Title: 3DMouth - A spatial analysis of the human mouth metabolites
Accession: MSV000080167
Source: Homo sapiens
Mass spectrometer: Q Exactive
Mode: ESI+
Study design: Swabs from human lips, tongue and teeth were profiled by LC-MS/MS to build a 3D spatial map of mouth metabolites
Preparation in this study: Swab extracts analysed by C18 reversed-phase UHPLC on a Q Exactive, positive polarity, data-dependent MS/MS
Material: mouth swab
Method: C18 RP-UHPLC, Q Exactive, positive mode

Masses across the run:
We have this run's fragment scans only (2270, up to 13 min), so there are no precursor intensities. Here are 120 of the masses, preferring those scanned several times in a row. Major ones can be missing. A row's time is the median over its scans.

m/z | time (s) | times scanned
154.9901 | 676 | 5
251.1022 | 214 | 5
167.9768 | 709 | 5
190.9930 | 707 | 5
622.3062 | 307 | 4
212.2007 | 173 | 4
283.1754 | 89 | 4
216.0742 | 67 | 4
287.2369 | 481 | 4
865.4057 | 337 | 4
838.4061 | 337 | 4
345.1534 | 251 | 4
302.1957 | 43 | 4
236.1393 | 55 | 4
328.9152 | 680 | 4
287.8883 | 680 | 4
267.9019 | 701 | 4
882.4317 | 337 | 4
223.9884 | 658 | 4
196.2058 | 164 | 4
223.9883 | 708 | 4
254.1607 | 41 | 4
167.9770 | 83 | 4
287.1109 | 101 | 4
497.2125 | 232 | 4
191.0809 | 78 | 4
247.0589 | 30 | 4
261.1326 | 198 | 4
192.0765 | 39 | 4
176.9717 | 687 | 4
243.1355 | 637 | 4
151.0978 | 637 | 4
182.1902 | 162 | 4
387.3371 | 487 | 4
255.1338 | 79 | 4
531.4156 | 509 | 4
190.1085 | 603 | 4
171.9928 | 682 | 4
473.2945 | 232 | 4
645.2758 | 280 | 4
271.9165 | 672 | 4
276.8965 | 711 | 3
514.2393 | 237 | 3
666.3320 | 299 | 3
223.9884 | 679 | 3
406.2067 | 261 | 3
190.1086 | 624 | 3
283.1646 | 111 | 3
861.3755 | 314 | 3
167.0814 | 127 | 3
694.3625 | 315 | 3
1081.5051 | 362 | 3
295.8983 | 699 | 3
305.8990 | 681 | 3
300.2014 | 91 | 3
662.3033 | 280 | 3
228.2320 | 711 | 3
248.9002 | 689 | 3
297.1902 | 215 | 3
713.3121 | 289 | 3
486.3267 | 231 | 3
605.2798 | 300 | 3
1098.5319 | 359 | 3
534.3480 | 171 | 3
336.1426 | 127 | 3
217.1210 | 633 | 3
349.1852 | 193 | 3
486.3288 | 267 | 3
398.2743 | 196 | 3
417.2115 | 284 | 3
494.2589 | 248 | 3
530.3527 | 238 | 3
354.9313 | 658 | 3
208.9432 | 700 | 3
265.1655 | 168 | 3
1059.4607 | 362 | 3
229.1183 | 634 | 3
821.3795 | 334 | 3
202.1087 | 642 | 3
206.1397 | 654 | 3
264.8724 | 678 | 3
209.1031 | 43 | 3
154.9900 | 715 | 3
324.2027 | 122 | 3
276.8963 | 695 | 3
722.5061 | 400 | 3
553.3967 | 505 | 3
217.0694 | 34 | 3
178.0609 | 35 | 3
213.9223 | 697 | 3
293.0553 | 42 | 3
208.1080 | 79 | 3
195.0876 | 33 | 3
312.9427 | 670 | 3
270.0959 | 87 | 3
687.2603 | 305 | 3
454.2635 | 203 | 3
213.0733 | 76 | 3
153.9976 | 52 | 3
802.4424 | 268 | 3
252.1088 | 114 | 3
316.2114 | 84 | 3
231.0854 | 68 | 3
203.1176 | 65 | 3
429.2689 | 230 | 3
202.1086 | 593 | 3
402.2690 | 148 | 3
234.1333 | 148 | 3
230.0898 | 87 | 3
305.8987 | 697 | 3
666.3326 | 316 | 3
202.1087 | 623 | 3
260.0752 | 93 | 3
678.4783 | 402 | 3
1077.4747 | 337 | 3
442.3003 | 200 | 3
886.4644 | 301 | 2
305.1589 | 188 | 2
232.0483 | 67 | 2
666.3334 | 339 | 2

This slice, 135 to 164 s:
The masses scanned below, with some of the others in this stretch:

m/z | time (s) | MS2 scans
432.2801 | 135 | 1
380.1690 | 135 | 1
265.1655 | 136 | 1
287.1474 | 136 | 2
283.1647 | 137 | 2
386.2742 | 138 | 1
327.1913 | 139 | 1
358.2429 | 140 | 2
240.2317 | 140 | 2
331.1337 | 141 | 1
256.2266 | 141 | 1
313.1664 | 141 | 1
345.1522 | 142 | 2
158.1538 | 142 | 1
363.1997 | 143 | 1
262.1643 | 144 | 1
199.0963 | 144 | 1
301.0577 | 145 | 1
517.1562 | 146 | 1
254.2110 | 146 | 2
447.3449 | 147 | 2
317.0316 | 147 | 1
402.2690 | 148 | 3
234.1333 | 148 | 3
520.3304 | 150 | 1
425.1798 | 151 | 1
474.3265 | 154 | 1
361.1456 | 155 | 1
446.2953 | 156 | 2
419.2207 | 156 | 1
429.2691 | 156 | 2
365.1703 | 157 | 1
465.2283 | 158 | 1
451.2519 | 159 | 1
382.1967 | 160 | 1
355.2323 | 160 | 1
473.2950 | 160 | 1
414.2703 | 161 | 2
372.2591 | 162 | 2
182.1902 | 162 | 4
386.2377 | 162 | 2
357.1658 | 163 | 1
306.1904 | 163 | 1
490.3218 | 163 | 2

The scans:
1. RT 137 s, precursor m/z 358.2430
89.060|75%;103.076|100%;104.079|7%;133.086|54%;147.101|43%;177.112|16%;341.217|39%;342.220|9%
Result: Losses from the precursor: NH3 to 341.217. Likely COCCOCCOCCOCCOCCOCCOCCO (C15H32O8, [M+NH4]+). Class: Organooxygen compounds.
Chance of each structure for C15H32O8 [M+NH4]+:
COCCOCCOCCOCCOCCOCCOCCO 76%
none of these 24%

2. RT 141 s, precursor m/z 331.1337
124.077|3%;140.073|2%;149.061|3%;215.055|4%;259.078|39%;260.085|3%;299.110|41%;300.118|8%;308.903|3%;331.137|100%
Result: Losses from the precursor: CH4O to 299.110. Small ions: 124.077 C7H10NO+. No confident formula. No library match.

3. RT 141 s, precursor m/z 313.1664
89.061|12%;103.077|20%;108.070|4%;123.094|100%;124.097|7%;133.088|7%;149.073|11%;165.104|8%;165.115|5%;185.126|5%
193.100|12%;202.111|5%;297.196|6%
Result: Small ions: 123.094 C7H11N2+, 103.077 C5H11O2+, 89.061 C4H9O2+. Tentative formulas, best first: C15H26N2O3P+ 0.08. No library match.

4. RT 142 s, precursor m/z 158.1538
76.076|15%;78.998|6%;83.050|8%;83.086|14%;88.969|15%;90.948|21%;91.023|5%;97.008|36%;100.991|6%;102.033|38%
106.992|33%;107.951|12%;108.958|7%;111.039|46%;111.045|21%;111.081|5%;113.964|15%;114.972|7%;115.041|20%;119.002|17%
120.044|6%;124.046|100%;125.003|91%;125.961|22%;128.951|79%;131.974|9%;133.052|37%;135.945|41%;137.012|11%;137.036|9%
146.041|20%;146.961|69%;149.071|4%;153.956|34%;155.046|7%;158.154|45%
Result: Ion C9H20NO+, likely [M+H]+ of C9H19NO; structure open. Some main peaks are unassigned, so the spectrum may be mixed.

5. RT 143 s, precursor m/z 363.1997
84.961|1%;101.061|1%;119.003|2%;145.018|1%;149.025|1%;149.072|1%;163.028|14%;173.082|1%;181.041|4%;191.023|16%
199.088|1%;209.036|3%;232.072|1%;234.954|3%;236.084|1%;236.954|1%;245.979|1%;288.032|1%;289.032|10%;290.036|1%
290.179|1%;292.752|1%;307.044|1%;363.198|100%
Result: Comes out with scan 1, and the two masses fit one molecule, C15H32O8, as [M+NH4]+ there and [M+Na]+ here. That would make the ion C15H32NaO8+.

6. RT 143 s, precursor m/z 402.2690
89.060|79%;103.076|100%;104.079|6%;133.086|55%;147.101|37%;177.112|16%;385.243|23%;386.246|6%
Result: Losses from the precursor: NH3 to 385.243. Likely COCCOCCOCCOCCOCCOCCOCCOCCO (C17H36O9, [M+NH4]+). Class: Organooxygen compounds.
Chance of each structure for C17H36O9 [M+NH4]+:
COCCOCCOCCOCCOCCOCCOCCOCCO 77%
none of these 23%

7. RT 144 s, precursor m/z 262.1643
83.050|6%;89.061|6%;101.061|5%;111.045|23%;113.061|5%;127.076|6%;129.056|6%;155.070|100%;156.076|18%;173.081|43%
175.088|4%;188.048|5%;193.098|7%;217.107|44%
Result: Losses from the precursor: C2H7N to 217.107. Best ion formula, uncertain: C12H24NO5+. A better scan would help confirm this.

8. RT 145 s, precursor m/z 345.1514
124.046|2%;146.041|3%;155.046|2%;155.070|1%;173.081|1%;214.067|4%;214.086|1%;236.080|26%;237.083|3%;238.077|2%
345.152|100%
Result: Best ion formula, uncertain: C14H26NaO8+. A better scan would help confirm this.

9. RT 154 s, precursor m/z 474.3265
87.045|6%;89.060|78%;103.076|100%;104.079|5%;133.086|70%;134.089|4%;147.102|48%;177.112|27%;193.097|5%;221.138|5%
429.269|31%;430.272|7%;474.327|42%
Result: Losses from the precursor: C2H7N to 429.269. Ion C21H48NO10+, likely [M+NH4]+ of C21H44O10; structure open. Class: Organooxygen compounds. A better scan would help confirm this.

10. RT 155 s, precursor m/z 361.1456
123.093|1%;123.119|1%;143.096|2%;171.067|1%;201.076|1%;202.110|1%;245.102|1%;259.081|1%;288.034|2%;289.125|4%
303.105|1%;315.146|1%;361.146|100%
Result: Ion C14H26NaO9+, likely [M+Na]+ of C14H26O9; structure open. A better scan would help confirm this.
Chance of each structure for C14H26O9 [M+Na]+:
O=C(O)CCOCCOCCOCCOCCOCCC(=O)O 29%
none of these 71%

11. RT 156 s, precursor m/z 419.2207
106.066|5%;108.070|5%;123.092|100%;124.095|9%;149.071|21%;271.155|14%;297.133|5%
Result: Tentatively Cc1ccc(NC(=O)NC(C)c2ccccn2)cc1NC(=O)NC(C)c1ccccn1 or a related isomer (C23H26N6O2, [M+H]+). Class: Benzene and substituted derivatives.

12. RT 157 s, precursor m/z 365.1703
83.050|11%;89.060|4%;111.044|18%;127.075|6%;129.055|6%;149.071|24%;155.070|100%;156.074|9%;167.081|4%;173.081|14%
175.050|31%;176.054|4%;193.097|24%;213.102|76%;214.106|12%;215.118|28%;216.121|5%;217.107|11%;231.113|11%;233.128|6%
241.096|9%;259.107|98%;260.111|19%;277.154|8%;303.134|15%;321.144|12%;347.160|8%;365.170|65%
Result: Ion C18H25N2O6+, likely [M+H]+ of C18H24N2O6; structure open.

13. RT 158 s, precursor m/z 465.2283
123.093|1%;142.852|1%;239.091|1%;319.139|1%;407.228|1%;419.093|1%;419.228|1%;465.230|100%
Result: Ion C19H38NaO11+, likely [M+Na]+ of C19H38O11; structure open. Class: Carboxylic acids and derivatives. Another ion of the same compound would help confirm this.

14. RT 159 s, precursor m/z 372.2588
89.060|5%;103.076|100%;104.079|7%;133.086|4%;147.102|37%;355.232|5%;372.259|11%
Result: Likely COCCOCCOCCOCCOCCOCCOCCOC (C16H34O8, [M+NH4]+). Class: Organooxygen compounds.
Chance of each structure for C16H34O8 [M+NH4]+:
COCCOCCOCCOCCOCCOCCOCCOC 80%
none of these 20%

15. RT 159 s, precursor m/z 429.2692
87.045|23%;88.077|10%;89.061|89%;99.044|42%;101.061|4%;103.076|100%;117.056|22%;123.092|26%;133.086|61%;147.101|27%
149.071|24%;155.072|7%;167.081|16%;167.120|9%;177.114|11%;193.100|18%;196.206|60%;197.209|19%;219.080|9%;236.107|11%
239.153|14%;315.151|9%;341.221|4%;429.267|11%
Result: Tentatively nonaethylene glycol monomethyl ether, COCCOCCOCCOCCOCCOCCOCCOCCOCCO or a related isomer (C19H40O10, [M+H]+).
Chance of each structure for C19H40O10 [M+H]+:
nonaethylene glycol monomethyl ether, COCCOCCOCCOCCOCCOCCOCCOCCOCCO 34%
none of these 66%

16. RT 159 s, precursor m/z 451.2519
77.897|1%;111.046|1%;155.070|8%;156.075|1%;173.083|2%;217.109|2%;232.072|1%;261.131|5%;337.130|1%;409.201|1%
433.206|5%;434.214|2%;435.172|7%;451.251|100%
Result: Appears at about the same time as scan 15, and the two masses fit one molecule, C19H40O10, as [M+H]+ there and [M+Na]+ here. Likely nonaethylene glycol monomethyl ether, COCCOCCOCCOCCOCCOCCOCCOCCOCCO (C19H40O10, [M+Na]+). Class: Organooxygen compounds. Another ion of the same compound would help confirm this.

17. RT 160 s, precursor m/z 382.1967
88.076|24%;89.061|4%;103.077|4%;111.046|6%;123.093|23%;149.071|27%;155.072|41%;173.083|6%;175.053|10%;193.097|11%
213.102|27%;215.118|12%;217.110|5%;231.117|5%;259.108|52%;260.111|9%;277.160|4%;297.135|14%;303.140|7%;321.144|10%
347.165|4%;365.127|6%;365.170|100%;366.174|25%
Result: Appears at about the same time as scan 12, and together they fit one molecule, C18H24N2O6, as [M+H]+ there and [M+NH4]+ here. Going by this scan only: Losses from the precursor: NH3 to 365.170. Small ions: 123.093 C7H11N2+, 111.046 C6H7O2+, 88.076 C4H10NO+. Tentative formulas, best first: C16H29N3NaO6+ 0.17. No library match.

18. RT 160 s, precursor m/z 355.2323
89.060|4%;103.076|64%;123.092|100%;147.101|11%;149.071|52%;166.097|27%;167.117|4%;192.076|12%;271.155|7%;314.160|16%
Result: Comes out with scan 14, and the two masses fit one molecule, C16H34O8, as [M+NH4]+ there and [M+H]+ here. The ion is then C16H35O8+.

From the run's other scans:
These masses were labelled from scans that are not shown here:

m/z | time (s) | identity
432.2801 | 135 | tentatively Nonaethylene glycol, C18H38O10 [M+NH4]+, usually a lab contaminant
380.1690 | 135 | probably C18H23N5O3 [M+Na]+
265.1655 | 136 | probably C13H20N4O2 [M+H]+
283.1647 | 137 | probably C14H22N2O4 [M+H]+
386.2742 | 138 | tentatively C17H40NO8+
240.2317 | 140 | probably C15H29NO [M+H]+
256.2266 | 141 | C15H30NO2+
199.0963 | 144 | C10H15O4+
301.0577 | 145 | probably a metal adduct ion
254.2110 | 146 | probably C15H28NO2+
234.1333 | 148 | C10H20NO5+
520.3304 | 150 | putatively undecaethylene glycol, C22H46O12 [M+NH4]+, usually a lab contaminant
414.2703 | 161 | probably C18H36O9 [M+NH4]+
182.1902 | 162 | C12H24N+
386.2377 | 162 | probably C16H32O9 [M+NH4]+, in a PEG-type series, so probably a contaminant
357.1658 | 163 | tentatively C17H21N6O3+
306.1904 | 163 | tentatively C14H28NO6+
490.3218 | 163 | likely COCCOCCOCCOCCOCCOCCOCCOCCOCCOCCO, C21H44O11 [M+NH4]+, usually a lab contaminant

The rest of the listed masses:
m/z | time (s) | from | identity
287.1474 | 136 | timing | probably [M+Na]+ of the molecule that gives 265.1655 (C13H20N4O2)
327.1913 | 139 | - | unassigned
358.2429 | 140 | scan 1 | likely COCCOCCOCCOCCOCCOCCOCCO, C15H32O8 [M+NH4]+, usually a lab contaminant
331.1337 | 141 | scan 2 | unassigned
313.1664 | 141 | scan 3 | unassigned
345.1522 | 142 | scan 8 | tentatively C14H26NaO8+
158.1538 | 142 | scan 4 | probably C9H19NO [M+H]+ (the spectrum may be mixed)
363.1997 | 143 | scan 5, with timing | probably [M+Na]+ of the molecule that gives 358.2429 (likely COCCOCCOCCOCCOCCOCCOCCO), usually a lab contaminant
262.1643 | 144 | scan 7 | tentatively C12H24NO5+
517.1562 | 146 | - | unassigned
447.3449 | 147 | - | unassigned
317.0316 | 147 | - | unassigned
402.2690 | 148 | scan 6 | likely COCCOCCOCCOCCOCCOCCOCCOCCO, C17H36O9 [M+NH4]+, usually a lab contaminant
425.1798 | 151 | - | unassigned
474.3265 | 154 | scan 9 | probably C21H44O10 [M+NH4]+
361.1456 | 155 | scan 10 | probably C14H26O9 [M+Na]+
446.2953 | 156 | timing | probably [M+NH4]+ of the molecule that gives 451.2519 (likely nonaethylene glycol monomethyl ether), usually a lab contaminant
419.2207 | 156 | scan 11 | tentatively Cc1ccc(NC(=O)NC(C)c2ccccn2)cc1NC(=O)NC(C)c1ccccn1 or an isomer, C23H26N6O2 [M+H]+
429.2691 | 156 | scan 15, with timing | probably [M+H]+ of the molecule that gives 451.2519 (likely nonaethylene glycol monomethyl ether), usually a lab contaminant
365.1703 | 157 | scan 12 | probably C18H24N2O6 [M+H]+
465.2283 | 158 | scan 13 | probably C19H38O11 [M+Na]+
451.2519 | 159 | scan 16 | likely nonaethylene glycol monomethyl ether, C19H40O10 [M+Na]+, usually a lab contaminant
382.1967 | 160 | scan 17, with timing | probably [M+NH4]+ of the molecule that gives 365.1703 (C18H24N2O6)
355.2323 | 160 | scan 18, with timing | probably [M+H]+ of the molecule that gives 372.2591 (likely COCCOCCOCCOCCOCCOCCOCCOC), usually a lab contaminant
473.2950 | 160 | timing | probably [M+H]+ of the molecule that gives 490.3218 (likely COCCOCCOCCOCCOCCOCCOCCOCCOCCOCCO), usually a lab contaminant
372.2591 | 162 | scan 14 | likely COCCOCCOCCOCCOCCOCCOCCOC, C16H34O8 [M+NH4]+, usually a lab contaminant

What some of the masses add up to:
- At 136 s, 2 masses probably come from one molecule, C13H20N4O2: 265.1655 [M+H]+ and 287.1474 [M+Na]+.
- At 140 s, 2 masses probably come from one molecule, likely COCCOCCOCCOCCOCCOCCOCCO (C15H32O8), usually a lab contaminant: 358.2429 [M+NH4]+ and 363.1997 [M+Na]+.
- At 157 s, 2 masses probably come from one molecule, C18H24N2O6: 365.1703 [M+H]+ and 382.1967 [M+NH4]+.
- At 159 s, 3 masses probably come from one molecule, likely nonaethylene glycol monomethyl ether (C19H40O10), usually a lab contaminant: 451.2519 [M+Na]+, 429.2691 [M+H]+ and 446.2953 [M+NH4]+.
- At 162 s, 2 masses probably come from one molecule, likely COCCOCCOCCOCCOCCOCCOCCOC (C16H34O8), usually a lab contaminant: 372.2591 [M+NH4]+ and 355.2323 [M+H]+.
- At 163 s, 2 masses probably come from one molecule, likely COCCOCCOCCOCCOCCOCCOCCOCCOCCOCCO (C21H44O11), usually a lab contaminant: 490.3218 [M+NH4]+ and 473.2950 [M+H]+.